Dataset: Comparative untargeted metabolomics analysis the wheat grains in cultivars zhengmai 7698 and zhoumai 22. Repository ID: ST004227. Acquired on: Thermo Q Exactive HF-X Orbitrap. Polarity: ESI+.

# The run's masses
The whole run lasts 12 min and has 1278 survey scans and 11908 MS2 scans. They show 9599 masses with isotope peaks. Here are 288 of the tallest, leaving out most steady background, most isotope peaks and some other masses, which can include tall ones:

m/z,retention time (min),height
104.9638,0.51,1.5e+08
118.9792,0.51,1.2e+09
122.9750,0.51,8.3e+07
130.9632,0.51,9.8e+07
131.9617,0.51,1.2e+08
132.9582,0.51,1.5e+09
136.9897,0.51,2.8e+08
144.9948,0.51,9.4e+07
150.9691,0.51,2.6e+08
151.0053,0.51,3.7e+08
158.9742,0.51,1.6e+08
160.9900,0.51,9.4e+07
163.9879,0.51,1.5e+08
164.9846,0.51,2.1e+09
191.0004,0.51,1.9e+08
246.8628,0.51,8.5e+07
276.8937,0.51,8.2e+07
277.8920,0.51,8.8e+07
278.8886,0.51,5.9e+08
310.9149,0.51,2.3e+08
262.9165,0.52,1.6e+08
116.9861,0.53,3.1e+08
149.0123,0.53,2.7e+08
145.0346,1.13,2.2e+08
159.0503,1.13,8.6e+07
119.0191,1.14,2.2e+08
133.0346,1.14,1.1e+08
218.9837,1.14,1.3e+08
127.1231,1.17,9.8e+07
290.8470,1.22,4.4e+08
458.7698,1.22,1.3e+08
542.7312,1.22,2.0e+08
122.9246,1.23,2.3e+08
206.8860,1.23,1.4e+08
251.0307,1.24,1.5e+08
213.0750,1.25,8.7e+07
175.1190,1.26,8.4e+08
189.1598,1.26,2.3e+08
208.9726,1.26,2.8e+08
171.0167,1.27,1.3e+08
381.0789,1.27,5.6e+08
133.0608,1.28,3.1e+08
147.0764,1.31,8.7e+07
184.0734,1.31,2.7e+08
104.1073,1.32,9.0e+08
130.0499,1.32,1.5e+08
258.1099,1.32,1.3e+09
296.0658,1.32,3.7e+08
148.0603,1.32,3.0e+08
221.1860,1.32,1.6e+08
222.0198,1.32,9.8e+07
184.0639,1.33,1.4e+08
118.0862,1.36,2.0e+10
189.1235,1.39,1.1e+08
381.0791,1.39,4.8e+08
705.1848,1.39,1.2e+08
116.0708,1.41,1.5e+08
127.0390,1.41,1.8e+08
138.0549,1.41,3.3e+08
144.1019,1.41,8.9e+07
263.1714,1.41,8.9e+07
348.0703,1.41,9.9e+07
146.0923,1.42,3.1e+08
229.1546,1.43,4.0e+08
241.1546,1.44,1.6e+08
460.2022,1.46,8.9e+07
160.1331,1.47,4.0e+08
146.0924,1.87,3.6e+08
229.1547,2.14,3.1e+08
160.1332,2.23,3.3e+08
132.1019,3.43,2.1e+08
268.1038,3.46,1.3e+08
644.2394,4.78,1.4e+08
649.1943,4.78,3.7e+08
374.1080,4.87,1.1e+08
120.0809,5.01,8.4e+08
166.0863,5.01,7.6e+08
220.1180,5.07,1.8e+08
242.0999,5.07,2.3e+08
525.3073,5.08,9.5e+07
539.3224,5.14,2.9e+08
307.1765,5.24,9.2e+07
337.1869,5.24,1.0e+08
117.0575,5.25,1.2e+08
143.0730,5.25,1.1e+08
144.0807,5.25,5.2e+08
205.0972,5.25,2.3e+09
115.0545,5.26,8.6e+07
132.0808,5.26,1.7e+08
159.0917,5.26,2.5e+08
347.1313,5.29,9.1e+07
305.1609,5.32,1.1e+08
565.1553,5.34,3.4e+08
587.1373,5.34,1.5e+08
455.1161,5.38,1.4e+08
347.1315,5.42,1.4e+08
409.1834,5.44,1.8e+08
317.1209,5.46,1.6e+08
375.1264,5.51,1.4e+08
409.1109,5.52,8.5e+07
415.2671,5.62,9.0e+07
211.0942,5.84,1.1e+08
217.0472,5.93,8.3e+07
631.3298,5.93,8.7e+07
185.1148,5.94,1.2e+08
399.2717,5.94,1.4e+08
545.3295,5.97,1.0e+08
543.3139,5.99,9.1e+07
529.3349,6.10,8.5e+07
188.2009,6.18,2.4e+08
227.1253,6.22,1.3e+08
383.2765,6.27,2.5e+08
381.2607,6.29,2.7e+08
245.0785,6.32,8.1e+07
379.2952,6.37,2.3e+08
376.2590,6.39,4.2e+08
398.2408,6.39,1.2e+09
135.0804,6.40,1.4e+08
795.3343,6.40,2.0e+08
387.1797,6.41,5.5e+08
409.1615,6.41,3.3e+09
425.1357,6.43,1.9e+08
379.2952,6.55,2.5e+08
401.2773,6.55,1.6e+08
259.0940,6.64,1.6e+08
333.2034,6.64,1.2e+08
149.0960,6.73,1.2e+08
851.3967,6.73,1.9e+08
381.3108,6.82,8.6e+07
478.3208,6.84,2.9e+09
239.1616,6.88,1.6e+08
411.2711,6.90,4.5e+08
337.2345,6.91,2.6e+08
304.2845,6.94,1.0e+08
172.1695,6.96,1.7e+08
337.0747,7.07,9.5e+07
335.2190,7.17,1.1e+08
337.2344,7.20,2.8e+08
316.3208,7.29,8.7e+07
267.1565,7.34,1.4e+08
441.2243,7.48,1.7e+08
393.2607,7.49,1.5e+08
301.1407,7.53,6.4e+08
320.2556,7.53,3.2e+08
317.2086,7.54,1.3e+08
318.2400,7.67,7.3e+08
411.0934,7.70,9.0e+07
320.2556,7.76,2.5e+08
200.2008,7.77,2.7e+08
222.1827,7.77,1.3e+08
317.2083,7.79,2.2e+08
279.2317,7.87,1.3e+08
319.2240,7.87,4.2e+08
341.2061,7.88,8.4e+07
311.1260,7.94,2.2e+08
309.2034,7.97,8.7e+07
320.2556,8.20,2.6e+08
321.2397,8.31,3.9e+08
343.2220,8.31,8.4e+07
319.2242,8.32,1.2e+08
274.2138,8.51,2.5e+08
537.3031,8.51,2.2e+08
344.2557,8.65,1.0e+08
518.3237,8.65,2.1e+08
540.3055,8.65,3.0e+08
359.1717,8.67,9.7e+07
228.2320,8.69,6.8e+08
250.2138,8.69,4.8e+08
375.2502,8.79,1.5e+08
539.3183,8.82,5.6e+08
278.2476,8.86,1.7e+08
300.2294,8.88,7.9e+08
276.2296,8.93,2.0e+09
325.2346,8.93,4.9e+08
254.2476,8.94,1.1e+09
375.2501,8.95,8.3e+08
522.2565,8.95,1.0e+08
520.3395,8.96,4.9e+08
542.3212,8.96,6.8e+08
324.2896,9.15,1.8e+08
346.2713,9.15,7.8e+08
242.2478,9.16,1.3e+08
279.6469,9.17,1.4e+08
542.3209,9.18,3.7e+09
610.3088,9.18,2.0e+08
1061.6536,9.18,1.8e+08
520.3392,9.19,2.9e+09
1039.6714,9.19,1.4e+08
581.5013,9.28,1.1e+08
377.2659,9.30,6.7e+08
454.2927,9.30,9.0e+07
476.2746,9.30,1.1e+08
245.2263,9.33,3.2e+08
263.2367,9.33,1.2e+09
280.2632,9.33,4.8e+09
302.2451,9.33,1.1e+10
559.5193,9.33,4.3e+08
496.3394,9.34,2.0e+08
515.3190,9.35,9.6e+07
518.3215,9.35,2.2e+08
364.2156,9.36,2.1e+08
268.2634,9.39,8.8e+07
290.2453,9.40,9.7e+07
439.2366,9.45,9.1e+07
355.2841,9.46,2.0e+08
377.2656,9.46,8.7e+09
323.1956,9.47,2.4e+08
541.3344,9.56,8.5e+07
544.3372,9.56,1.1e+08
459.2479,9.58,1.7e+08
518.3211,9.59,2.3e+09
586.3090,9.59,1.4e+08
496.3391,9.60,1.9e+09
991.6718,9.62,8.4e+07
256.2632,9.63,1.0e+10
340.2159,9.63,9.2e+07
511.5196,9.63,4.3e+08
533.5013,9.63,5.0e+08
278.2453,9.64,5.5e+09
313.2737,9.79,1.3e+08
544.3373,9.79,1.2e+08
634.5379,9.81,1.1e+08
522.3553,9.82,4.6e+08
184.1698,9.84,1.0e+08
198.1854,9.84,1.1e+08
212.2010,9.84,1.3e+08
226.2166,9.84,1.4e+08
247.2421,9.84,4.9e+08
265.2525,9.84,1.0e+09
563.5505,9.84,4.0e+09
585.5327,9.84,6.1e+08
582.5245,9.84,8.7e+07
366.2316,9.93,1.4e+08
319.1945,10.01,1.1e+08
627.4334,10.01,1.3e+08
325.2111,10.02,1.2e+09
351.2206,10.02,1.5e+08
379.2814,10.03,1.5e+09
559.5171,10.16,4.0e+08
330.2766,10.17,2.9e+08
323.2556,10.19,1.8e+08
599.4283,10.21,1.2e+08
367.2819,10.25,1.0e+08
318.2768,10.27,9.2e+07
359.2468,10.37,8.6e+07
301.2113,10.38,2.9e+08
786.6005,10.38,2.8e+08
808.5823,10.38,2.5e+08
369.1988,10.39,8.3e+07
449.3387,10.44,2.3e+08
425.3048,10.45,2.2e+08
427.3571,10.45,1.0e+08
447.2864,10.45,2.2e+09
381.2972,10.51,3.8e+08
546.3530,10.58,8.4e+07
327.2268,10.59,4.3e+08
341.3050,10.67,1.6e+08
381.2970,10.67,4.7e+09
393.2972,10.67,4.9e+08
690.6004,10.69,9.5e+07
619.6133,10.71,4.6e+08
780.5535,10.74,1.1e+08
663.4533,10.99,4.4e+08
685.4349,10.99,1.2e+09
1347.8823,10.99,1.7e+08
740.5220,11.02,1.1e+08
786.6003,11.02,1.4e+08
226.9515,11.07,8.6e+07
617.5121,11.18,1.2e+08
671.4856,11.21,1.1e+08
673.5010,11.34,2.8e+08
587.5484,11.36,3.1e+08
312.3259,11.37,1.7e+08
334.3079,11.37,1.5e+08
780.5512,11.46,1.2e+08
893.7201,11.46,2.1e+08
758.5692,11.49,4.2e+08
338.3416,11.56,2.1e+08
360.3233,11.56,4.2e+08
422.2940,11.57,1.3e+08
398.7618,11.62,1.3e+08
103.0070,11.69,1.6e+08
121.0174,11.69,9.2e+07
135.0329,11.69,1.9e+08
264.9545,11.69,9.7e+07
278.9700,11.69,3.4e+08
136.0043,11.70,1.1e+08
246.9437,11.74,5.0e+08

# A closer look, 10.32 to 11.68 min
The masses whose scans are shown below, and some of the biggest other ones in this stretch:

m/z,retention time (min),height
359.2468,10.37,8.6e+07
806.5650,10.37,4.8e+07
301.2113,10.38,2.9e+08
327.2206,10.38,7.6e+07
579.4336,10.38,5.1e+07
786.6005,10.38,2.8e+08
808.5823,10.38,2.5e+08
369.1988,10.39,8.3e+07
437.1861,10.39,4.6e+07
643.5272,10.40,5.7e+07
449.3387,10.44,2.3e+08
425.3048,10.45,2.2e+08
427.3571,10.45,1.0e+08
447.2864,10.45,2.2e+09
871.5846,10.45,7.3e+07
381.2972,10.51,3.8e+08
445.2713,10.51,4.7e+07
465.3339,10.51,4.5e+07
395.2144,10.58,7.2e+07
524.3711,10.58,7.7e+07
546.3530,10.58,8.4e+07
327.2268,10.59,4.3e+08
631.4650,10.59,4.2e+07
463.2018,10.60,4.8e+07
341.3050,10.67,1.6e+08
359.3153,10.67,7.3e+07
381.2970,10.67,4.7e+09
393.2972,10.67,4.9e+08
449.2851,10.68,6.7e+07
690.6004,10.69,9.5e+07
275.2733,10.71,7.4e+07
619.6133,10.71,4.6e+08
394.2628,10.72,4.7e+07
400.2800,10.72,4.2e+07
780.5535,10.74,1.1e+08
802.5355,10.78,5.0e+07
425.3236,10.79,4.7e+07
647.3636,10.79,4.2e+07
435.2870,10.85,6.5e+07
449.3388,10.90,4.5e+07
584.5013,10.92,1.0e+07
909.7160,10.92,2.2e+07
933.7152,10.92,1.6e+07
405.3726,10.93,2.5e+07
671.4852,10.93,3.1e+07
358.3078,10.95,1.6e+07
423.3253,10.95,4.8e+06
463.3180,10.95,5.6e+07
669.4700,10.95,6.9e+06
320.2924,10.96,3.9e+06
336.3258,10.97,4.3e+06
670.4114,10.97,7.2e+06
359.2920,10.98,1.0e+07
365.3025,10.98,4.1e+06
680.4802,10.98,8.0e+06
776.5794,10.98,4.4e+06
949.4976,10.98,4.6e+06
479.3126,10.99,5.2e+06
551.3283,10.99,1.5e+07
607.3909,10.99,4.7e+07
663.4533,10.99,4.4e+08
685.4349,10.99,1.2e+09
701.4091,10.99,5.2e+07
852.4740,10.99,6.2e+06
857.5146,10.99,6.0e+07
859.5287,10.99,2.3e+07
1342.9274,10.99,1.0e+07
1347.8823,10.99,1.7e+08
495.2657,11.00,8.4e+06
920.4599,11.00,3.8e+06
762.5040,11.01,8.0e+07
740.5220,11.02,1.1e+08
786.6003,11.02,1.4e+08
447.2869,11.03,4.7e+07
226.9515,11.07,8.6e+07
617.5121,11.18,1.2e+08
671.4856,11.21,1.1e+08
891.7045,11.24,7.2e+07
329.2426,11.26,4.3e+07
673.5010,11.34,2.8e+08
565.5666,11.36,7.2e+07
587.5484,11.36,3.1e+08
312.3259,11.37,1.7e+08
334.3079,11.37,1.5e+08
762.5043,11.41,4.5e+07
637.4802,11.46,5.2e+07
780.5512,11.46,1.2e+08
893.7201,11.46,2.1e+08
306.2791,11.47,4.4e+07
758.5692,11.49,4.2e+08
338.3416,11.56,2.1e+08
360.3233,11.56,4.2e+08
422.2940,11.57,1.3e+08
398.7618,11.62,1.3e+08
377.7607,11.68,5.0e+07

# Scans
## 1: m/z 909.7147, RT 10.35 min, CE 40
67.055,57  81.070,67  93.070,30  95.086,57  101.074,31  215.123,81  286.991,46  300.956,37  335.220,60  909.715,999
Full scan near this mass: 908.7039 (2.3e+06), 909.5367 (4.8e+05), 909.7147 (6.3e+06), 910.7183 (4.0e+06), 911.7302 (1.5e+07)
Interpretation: Tentative composition C55H98NaO8+. (p = 0.54).
Assigned peaks: 67.055: C5H7+; 81.070: C6H9+; 93.070: C7H9+; 95.086: C7H11+; 335.220: C18H32NaO4+; 909.715: C55H98NaO8+ (precursor)

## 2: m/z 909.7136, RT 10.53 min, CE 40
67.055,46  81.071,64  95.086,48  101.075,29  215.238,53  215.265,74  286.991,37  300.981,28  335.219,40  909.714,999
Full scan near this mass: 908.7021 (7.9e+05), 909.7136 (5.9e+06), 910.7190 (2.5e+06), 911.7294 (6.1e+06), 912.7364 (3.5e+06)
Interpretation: Tentative composition C55H98NaO8+. (p = 0.54).
Assigned peaks: 67.055: C5H7+; 81.071: C6H9+; 95.086: C7H11+; 215.238: C14H31O+; 909.714: C55H98NaO8+ (precursor)

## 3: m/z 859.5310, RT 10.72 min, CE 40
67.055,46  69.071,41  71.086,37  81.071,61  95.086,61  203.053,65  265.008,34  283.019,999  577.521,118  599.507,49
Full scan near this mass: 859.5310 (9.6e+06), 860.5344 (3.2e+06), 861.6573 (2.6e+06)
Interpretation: C43H81NaO13P+; most likely C43H81O13P as [M+Na]+. No structure assigned. (p = 0.95). Class: Glycerophospholipids.
Assigned peaks: 67.055: C5H7+; 69.071: C5H9+; 81.071: C6H9+; 95.086: C7H11+; 203.053: C6H12NaO6+; 283.019: C6H13NaO9P+; 577.521: C37H69O4+; 599.507: C39H67O4+

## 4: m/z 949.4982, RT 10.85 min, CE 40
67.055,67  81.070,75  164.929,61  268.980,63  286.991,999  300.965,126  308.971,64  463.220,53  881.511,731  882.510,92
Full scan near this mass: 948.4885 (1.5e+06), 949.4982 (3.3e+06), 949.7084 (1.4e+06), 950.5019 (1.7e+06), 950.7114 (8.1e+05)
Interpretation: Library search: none. No confident formula. Fragments with one fitting formula: 81.070 C6H9+, 67.055 C5H7+.

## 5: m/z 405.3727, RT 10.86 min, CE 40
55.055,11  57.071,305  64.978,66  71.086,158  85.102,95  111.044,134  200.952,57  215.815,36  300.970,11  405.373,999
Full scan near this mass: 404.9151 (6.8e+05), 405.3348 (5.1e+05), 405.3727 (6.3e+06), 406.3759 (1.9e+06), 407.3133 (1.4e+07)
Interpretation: C27H49O2+; most likely C27H48O2 as [M+H]+. No structure assigned. (p = 0.97). Class: Phenols.
Structure candidates for C27H48O2 [M+H]+, most likely first: 5-henicosylbenzene-1,3-diol, CCCCCCCCCCCCCCCCCCCCCc1cc(O)cc(O)c1 (0.18); 4-henicosoxyphenol, CCCCCCCCCCCCCCCCCCCCCOc1ccc(O)cc1 (0.07); 2-henicosylbenzene-1,3-diol, CCCCCCCCCCCCCCCCCCCCCc1c(O)cccc1O (0.05); none of these (0.70)
Assigned peaks: 57.071: C4H9+; 71.086: C5H11+; 85.102: C6H13+; 111.044: C6H7O2+; 405.373: C27H49O2+ (precursor)

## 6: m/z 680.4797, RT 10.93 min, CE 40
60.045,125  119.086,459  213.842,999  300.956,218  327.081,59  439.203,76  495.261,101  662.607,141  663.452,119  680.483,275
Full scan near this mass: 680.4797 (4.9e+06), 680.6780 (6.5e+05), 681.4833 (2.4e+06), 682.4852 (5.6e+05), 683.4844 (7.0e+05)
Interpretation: The ion is C42H67NO4P+. Another ion of the same compound would help confirm this. Some main peaks are unassigned, so the spectrum may be mixed.

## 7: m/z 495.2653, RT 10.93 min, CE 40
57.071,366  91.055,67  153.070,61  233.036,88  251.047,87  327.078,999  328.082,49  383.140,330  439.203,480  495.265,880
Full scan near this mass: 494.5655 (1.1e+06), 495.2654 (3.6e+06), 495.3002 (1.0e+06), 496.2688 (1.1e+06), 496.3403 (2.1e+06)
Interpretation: The ion is C30H40O4P+. The spectrum may be mixed.

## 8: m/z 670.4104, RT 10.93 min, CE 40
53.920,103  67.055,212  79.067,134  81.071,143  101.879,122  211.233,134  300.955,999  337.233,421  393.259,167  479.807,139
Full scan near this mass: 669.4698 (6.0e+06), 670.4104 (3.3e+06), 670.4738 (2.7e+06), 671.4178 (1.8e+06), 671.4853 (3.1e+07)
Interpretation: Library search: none. No confident formula. Fragments with one fitting formula: 81.071 C6H9+, 67.055 C5H7+.

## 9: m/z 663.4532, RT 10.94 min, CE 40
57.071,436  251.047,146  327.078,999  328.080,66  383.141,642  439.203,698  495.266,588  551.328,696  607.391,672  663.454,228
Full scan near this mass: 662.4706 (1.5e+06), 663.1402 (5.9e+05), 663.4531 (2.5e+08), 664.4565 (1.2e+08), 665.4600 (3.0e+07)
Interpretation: Appears at about the same time as scan 6, and the two masses fit one molecule, C42H63O4P, as [M+NH4]+ there and [M+H]+ here. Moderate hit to Tris(2,4-di-tert-butylphenyl)phosphate, c1(C(C)(C)C)ccc(OP(=O)(Oc2ccc(C(C)(C)C)cc2C(C)(C)C)Oc2ccc(C(C)(C)C)cc2C(C)(C)C)c(C(C)(C)C)c1; C42H63O4P as [M+H]+. The formula is firmer than the structure. Compound class: Organic acids and derivatives > Organic phosphoric acids and derivatives.
Assigned peaks: 327.078: C18H16O4P+; 383.141: C22H24O4P+; 439.203: C26H32O4P+; 495.266: C30H40O4P+ loss of C12H24; 551.328: C34H48O4P+ loss of C8H16; 663.454: C42H64O4P+ (precursor)

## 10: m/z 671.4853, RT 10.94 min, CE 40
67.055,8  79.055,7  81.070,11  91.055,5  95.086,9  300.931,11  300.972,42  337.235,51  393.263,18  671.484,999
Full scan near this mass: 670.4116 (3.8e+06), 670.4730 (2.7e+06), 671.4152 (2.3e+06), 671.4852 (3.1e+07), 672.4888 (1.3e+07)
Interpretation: Tentative composition C39H68NaO7+.
Assigned peaks: 67.055: C5H7+; 79.055: C6H7+; 81.070: C6H9+; 91.055: C7H7+; 95.086: C7H11+; 337.235: C18H34NaO4+; 393.263: C21H38NaO5+; 671.484: C39H68NaO7+ (precursor)

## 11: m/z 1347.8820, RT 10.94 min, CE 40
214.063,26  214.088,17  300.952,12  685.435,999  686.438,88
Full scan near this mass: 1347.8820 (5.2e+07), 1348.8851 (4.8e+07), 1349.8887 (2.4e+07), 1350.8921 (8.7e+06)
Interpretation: Elutes with scan 9, and together they fit one molecule, C42H63O4P, as [M+H]+ there and [2M+Na]+ here. So this ion is probably C84H126NaO8P2+.

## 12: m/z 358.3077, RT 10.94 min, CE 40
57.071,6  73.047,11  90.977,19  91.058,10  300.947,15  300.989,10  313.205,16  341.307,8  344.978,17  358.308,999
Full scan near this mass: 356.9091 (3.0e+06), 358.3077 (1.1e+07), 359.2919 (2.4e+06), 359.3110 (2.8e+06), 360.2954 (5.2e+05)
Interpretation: The ion is C22H41NNaO+. Another ion of the same compound would help confirm this.

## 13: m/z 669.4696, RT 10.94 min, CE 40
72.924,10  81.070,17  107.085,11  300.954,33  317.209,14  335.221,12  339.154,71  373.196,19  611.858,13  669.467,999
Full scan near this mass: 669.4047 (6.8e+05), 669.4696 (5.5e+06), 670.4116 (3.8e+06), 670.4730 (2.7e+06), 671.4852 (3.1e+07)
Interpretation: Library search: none. No confident formula. Fragments with one fitting formula: 107.085 C8H11+, 81.070 C6H9+.

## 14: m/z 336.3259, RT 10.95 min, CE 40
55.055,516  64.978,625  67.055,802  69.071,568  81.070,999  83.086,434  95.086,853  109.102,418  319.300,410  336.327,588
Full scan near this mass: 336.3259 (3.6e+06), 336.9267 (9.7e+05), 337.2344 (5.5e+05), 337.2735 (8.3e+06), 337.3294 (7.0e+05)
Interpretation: The ion is C22H42NO+. (p = 0.99).
Assigned peaks: 55.055: C4H7+; 67.055: C5H7+; 69.071: C5H9+; 81.070: C6H9+; 83.086: C6H11+; 95.086: C7H11+; 109.102: C8H13+; 319.300: C22H39O+ loss of NH3; 336.327: C22H42NO+ (precursor)

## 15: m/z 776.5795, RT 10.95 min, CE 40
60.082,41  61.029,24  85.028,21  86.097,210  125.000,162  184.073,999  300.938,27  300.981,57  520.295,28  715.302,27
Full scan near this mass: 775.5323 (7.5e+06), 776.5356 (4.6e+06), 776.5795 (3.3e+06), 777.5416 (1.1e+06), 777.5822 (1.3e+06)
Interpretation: C42H83NO9P+; most likely C42H82NO9P as [M+H]+. No structure assigned. (p = 0.84) Class: Glycerophospholipids. The spectrum may be mixed.
Assigned peaks: 60.082: C3H10N+; 86.097: C5H12N+; 125.000: C2H6O4P+; 184.073: C5H15NO4P+

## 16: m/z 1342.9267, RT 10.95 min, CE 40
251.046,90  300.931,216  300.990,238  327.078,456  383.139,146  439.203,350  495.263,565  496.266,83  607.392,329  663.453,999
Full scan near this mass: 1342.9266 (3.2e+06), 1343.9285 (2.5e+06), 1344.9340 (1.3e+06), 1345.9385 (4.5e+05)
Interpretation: Elutes with scan 9, and together they fit one molecule, C42H63O4P, as [M+H]+ there and [2M+NH4]+ here. So this ion is probably C84H130NO8P2+.

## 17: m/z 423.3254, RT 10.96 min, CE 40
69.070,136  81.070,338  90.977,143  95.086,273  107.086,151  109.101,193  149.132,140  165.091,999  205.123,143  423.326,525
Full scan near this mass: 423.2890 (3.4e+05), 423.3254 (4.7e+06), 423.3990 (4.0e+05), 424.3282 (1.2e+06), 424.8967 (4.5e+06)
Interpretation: The ion is C29H43O2+. (p = 1.00). Class: Prenol lipids.
Assigned peaks: 69.070: C5H9+; 81.070: C6H9+; 95.086: C7H11+; 107.086: C8H11+; 109.101: C8H13+; 149.132: C11H17+; 165.091: C10H13O2+; 205.123: C13H17O2+; 423.326: C29H43O2+ (precursor)

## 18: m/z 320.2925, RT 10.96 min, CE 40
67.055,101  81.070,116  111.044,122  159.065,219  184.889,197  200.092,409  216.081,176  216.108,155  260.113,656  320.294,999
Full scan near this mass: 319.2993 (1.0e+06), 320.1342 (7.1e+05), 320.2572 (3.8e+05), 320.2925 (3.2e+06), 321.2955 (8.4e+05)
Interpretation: The ion is C19H39NNaO+. Another ion of the same compound would help confirm this.

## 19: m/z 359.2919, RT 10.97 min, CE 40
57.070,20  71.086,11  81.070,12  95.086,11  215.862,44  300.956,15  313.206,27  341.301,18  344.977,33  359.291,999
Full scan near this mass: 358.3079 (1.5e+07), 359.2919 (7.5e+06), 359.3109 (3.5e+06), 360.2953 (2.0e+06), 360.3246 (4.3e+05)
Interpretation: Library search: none. No confident formula. Fragments with one fitting formula: 95.086 C7H11+, 81.070 C6H9+, 71.086 C5H11+, 57.070 C4H9+.

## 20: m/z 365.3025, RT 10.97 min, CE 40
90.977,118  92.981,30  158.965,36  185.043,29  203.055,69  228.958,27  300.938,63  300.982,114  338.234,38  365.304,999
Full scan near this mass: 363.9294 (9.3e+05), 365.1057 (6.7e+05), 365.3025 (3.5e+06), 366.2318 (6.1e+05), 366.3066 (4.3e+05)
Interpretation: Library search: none. No confident formula.

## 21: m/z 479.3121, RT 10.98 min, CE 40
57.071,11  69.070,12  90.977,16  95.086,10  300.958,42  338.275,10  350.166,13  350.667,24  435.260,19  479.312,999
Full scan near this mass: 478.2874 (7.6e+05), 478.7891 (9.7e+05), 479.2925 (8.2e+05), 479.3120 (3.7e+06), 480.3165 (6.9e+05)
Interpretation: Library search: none. No confident formula. Fragments with one fitting formula: 95.086 C7H11+, 69.070 C5H9+.

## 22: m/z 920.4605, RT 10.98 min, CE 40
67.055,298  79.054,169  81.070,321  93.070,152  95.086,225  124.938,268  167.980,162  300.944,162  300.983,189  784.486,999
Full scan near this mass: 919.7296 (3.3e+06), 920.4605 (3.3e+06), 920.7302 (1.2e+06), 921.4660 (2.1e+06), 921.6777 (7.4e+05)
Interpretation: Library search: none. No confident formula. Fragments with one fitting formula: 95.086 C7H11+, 93.070 C7H9+, 81.070 C6H9+, 79.054 C6H7+, 67.055 C5H7+. The spectrum may be mixed.

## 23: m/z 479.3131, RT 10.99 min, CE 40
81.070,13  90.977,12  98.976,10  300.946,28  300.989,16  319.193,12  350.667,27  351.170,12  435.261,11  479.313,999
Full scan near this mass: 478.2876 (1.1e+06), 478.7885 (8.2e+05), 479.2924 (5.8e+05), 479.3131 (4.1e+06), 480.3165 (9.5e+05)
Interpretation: The ion is C24H48O7P+. Another ion of the same compound would help confirm this.

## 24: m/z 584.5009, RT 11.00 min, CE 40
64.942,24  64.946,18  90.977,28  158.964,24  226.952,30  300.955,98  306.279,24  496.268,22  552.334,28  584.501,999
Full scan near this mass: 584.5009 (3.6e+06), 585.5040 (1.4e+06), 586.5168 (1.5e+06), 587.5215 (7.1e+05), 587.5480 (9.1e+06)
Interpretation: Reads as inorganic or metal-containing ion. (p = 0.80)

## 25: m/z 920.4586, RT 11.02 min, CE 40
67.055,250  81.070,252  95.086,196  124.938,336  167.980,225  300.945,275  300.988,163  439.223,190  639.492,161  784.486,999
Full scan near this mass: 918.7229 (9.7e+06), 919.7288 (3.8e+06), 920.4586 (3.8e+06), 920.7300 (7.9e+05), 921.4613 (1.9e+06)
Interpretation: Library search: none. No confident formula. Fragments with one fitting formula: 95.086 C7H11+, 81.070 C6H9+, 67.055 C5H7+. The spectrum may be mixed.

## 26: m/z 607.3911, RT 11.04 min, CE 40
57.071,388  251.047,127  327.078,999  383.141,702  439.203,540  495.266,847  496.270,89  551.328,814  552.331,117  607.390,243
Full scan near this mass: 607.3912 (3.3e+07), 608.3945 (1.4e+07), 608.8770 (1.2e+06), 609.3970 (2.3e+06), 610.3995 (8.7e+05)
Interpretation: C38H56O4P+; most likely C38H55O4P as [M+H]+. No structure assigned. (p = 0.96). Class: Organic phosphoric acids and derivatives.
Structure candidates for C38H55O4P [M+H]+, most likely first: CC(C)(C)c1ccc(OP(=O)(Oc2ccc(C(C)(C)C)cc2C(C)(C)C)Oc2ccc(C(C)(C)C)cc2C(C)(C)C)cc1 (in silico) (0.15); (2-tert-butylphenyl) bis(2,4-ditert-butylphenyl) phosphate, CC(C)(C)c1ccc(OP(=O)(Oc2ccccc2C(C)(C)C)Oc2ccc(C(C)(C)C)cc2C(C)(C)C)c(C(C)(C)C)c1 (0.14); none of these (0.71)
Assigned peaks: 57.071: C4H9+; 251.047: C12H12O4P+; 327.078: C18H16O4P+; 383.141: C22H24O4P+; 439.203: C26H32O4P+ loss of C12H24; 495.266: C30H40O4P+ loss of C8H16; 551.328: C34H48O4P+ loss of C4H8; 607.390: C38H56O4P+ (precursor)

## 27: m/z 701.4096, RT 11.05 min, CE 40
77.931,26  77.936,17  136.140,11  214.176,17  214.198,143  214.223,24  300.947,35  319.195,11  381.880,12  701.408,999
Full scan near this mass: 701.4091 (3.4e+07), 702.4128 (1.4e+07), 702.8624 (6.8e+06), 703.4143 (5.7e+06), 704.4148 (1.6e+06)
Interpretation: Comes out with scan 9, and together they fit one molecule, C42H63O4P, as [M+H]+ there and [M+K]+ here. So this ion is probably C42H63KO4P+.

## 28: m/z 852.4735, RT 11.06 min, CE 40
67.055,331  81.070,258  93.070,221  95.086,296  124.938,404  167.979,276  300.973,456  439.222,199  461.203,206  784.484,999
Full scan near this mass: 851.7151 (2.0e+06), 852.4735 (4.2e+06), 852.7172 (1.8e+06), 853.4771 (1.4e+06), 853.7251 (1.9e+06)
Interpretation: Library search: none. No confident formula. Fragments with one fitting formula: 95.086 C7H11+, 93.070 C7H9+, 81.070 C6H9+.

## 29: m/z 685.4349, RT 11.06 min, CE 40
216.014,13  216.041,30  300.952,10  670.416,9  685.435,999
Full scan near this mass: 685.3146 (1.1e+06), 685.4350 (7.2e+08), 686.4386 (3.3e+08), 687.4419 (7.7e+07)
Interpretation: Comes out with scan 9, and the two masses fit one molecule, C42H63O4P, as [M+H]+ there and [M+Na]+ here. That would make the ion C42H63NaO4P+.

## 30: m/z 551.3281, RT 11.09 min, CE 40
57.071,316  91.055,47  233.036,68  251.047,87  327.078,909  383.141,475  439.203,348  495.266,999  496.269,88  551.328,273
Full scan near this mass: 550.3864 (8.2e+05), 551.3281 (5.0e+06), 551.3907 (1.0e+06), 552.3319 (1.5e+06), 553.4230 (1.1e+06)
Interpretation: Comes out with scan 9, whose fragments include this mass, so it may be a piece formed before the scan. From this scan alone: The ion is C34H48O4P+. (p = 0.99). Class: Organic phosphoric acids and derivatives.
Assigned peaks: 57.071: C4H9+; 91.055: C7H7+; 233.036: C12H10O3P+; 251.047: C12H12O4P+; 327.078: C18H16O4P+; 383.141: C22H24O4P+ loss of C12H24; 439.203: C26H32O4P+ loss of C8H16; 495.266: C30H40O4P+ loss of C4H8; 551.328: C34H48O4P+ (precursor)

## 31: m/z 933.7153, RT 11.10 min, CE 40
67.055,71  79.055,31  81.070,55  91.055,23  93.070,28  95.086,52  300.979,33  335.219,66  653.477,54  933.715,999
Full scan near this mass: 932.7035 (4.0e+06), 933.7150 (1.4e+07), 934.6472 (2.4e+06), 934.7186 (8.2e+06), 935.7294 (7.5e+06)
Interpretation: Tentative composition C57H98NaO8+.
Assigned peaks: 67.055: C5H7+; 79.055: C6H7+; 81.070: C6H9+; 91.055: C7H7+; 93.070: C7H9+; 95.086: C7H11+; 335.219: C18H32NaO4+; 653.477: C39H66NaO6+; 933.715: C57H98NaO8+ (precursor)

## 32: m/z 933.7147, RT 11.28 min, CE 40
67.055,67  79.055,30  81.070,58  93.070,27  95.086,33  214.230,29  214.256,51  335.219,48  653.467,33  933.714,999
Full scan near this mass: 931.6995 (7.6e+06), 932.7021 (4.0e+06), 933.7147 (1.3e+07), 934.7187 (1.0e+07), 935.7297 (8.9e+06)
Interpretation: Tentative composition C57H98NaO8+.
Assigned peaks: 67.055: C5H7+; 79.055: C6H7+; 81.070: C6H9+; 93.070: C7H9+; 95.086: C7H11+; 335.219: C18H32NaO4+; 933.714: C57H98NaO8+ (precursor)

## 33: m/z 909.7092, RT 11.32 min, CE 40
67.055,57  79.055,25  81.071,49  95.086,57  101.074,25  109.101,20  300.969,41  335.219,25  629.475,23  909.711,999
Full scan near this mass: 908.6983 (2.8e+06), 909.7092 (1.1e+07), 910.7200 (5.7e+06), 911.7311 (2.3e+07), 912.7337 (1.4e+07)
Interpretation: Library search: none. No confident formula. Fragments with one fitting formula: 109.101 C8H13+, 95.086 C7H11+, 81.071 C6H9+, 79.055 C6H7+, 67.055 C5H7+.

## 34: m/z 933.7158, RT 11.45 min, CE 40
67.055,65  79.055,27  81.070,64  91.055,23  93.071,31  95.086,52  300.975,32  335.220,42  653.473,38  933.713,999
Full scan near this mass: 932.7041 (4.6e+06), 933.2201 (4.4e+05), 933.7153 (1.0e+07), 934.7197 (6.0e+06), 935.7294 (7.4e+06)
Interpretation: Tentative composition C57H98NaO8+.
Assigned peaks: 67.055: C5H7+; 79.055: C6H7+; 81.070: C6H9+; 91.055: C7H7+; 93.071: C7H9+; 95.086: C7H11+; 335.220: C18H32NaO4+; 933.713: C57H98NaO8+ (precursor)

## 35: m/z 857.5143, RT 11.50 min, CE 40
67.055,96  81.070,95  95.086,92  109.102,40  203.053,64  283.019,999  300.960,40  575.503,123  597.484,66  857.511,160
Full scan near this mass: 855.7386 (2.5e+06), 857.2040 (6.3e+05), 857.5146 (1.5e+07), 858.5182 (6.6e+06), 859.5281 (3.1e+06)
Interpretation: C43H79NaO13P+; most likely C43H79O13P as [M+Na]+. No structure assigned. (p = 0.97). Class: Glycerophospholipids.
Assigned peaks: 67.055: C5H7+; 81.070: C6H9+; 95.086: C7H11+; 203.053: C6H12NaO6+; 283.019: C6H13NaO9P+; 575.503: C35H68NaO4+; 857.511: C43H79NaO13P+ (precursor)

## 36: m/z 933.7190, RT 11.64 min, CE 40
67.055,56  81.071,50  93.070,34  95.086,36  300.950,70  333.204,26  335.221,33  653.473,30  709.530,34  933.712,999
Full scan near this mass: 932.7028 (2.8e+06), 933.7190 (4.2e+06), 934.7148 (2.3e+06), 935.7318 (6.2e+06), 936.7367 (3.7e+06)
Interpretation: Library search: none. No confident formula. Fragments with one fitting formula: 95.086 C7H11+, 93.070 C7H9+, 81.071 C6H9+, 67.055 C5H7+.

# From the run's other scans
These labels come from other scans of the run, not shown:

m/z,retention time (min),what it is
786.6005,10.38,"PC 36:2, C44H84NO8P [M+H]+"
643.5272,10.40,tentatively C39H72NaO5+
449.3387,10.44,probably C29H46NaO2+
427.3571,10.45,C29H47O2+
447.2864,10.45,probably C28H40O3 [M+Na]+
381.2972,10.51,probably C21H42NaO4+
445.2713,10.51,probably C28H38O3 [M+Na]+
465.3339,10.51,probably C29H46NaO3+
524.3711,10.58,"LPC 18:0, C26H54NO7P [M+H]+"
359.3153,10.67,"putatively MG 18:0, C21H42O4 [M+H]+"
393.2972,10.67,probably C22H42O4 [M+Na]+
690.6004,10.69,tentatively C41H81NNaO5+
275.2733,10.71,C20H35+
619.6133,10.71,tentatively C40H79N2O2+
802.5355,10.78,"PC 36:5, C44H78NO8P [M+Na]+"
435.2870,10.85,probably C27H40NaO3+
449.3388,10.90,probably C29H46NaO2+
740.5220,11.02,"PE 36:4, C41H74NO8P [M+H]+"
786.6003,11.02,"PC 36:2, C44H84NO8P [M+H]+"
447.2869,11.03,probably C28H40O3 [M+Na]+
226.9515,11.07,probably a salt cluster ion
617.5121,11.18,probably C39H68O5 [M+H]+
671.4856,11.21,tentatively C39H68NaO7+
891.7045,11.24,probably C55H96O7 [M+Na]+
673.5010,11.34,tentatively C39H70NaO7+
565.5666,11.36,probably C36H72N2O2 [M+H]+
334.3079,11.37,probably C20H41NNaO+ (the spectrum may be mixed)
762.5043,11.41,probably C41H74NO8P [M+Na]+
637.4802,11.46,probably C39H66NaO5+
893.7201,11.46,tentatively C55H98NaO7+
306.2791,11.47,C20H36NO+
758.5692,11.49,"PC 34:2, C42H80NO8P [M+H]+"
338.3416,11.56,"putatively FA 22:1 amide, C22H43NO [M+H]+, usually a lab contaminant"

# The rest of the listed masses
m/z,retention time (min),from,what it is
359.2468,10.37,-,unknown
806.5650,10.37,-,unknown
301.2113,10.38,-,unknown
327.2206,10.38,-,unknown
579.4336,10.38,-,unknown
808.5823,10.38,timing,probably [M+Na]+ of the molecule that gives 786.6005 (PC 36:2)
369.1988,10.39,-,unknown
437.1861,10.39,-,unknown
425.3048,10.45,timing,probably [M+H]+ of the molecule that gives 447.2864 (C28H40O3)
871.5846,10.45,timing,probably [2M+Na]+ of the molecule that gives 447.2864 (C28H40O3)
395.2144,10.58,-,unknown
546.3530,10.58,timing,probably [M+Na]+ of the molecule that gives 524.3711 (LPC 18:0)
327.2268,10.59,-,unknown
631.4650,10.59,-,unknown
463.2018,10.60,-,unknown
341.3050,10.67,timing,probably [M+H-H2O]+ of the molecule that gives 359.3153 (putatively MG 18:0)
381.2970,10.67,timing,probably [M+Na]+ of the molecule that gives 359.3153 (putatively MG 18:0)
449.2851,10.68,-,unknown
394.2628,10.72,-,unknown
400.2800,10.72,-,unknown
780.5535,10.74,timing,probably [M+H]+ of the molecule that gives 802.5355 (PC 36:5)
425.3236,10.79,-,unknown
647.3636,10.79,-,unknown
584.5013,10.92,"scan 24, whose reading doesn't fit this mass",unknown
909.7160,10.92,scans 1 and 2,tentatively C55H98NaO8+
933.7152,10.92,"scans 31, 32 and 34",tentatively C57H98NaO8+
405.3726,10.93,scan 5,probably C27H48O2 [M+H]+
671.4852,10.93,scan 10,tentatively C39H68NaO7+
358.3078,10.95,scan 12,probably C22H41NNaO+
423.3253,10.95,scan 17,C29H43O2+
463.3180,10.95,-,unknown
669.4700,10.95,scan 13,unknown
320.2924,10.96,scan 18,probably C19H39NNaO+
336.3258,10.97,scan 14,C22H42NO+
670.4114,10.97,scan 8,unknown
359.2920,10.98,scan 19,unknown
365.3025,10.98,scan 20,unknown
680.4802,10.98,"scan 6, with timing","probably [M+NH4]+ of the molecule that gives 663.4533 (tentatively Tris(2,4-di-tert-butylphenyl)phosphate or an isomer), usually a lab contaminant"
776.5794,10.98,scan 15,probably C42H82NO9P [M+H]+ (the spectrum may be mixed)
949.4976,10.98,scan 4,unknown
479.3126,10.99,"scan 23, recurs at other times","probably C24H48O7P+ (perhaps background, or a peak's tail)"
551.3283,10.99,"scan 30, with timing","C34H48O4P+, probably an in-source fragment of the molecule that gives 663.4533 (tentatively Tris(2,4-di-tert-butylphenyl)phosphate or an isomer), usually a lab contaminant"
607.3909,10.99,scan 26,probably C38H55O4P [M+H]+
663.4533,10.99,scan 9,"tentatively Tris(2,4-di-tert-butylphenyl)phosphate or an isomer, C42H63O4P [M+H]+, usually a lab contaminant"
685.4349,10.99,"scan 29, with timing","probably [M+Na]+ of the molecule that gives 663.4533 (tentatively Tris(2,4-di-tert-butylphenyl)phosphate or an isomer), usually a lab contaminant"
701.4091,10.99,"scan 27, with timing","probably [M+K]+ of the molecule that gives 663.4533 (tentatively Tris(2,4-di-tert-butylphenyl)phosphate or an isomer), usually a lab contaminant"
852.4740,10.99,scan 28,unknown
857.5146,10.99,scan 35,probably C43H79O13P [M+Na]+
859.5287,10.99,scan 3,probably C43H81O13P [M+Na]+
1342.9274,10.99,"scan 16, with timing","probably [2M+NH4]+ of the molecule that gives 663.4533 (tentatively Tris(2,4-di-tert-butylphenyl)phosphate or an isomer), usually a lab contaminant"
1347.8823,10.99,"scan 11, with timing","probably [2M+Na]+ of the molecule that gives 663.4533 (tentatively Tris(2,4-di-tert-butylphenyl)phosphate or an isomer), usually a lab contaminant"
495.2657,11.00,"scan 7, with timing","C30H40O4P+, probably an in-source fragment of the molecule that gives 663.4533 (tentatively Tris(2,4-di-tert-butylphenyl)phosphate or an isomer), usually a lab contaminant"
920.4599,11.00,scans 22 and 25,unknown
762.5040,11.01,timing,probably [M+Na]+ of the molecule that gives 740.5220 (PE 36:4)
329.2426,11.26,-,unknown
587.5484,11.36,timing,probably [M+Na]+ of the molecule that gives 565.5666 (C36H72N2O2)
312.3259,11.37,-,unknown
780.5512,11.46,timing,probably [M+Na]+ of the molecule that gives 758.5692 (PC 34:2)
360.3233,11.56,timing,"probably [M+Na]+ of the molecule that gives 338.3416 (putatively FA 22:1 amide), usually a lab contaminant"
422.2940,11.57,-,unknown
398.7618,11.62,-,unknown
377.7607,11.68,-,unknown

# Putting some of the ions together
- At 10.38 min, 2 masses probably come from one molecule, PC 36:2 (C44H84NO8P): 786.6005 [M+H]+ and 808.5823 [M+Na]+.
- At 10.45 min, 3 masses probably come from one molecule, C28H40O3: 447.2864 [M+Na]+, 425.3048 [M+H]+ and 871.5846 [2M+Na]+.
- At 10.58 min, 2 masses probably come from one molecule, LPC 18:0 (C26H54NO7P): 524.3711 [M+H]+ and 546.3530 [M+Na]+.
- At 10.67 min, 3 masses probably come from one molecule, putatively MG 18:0 (C21H42O4): 359.3153 [M+H]+, 381.2970 [M+Na]+ and 341.3050 [M+H-H2O]+.
- At 10.78 min, 2 masses probably come from one molecule, PC 36:5 (C44H78NO8P): 802.5355 [M+Na]+ and 780.5535 [M+H]+.
- At 10.99 min, 8 masses probably come from one molecule, tentatively Tris(2,4-di-tert-butylphenyl)phosphate or an isomer (C42H63O4P), usually a lab contaminant: 663.4533 [M+H]+, 685.4349 [M+Na]+, 680.4802 [M+NH4]+, 701.4091 [M+K]+, 1347.8823 [2M+Na]+, 1342.9274 [2M+NH4]+, 495.2657 fragment and 551.3283 fragment.
- At 11.02 min, 2 masses probably come from one molecule, PE 36:4 (C41H74NO8P): 740.5220 [M+H]+ and 762.5040 [M+Na]+.
- At 11.36 min, 2 masses probably come from one molecule, C36H72N2O2: 565.5666 [M+H]+ and 587.5484 [M+Na]+.
- At 11.49 min, 2 masses probably come from one molecule, PC 34:2 (C42H80NO8P): 758.5692 [M+H]+ and 780.5512 [M+Na]+.
- At 11.56 min, 2 masses probably come from one molecule, putatively FA 22:1 amide (C22H43NO), usually a lab contaminant: 338.3416 [M+H]+ and 360.3233 [M+Na]+.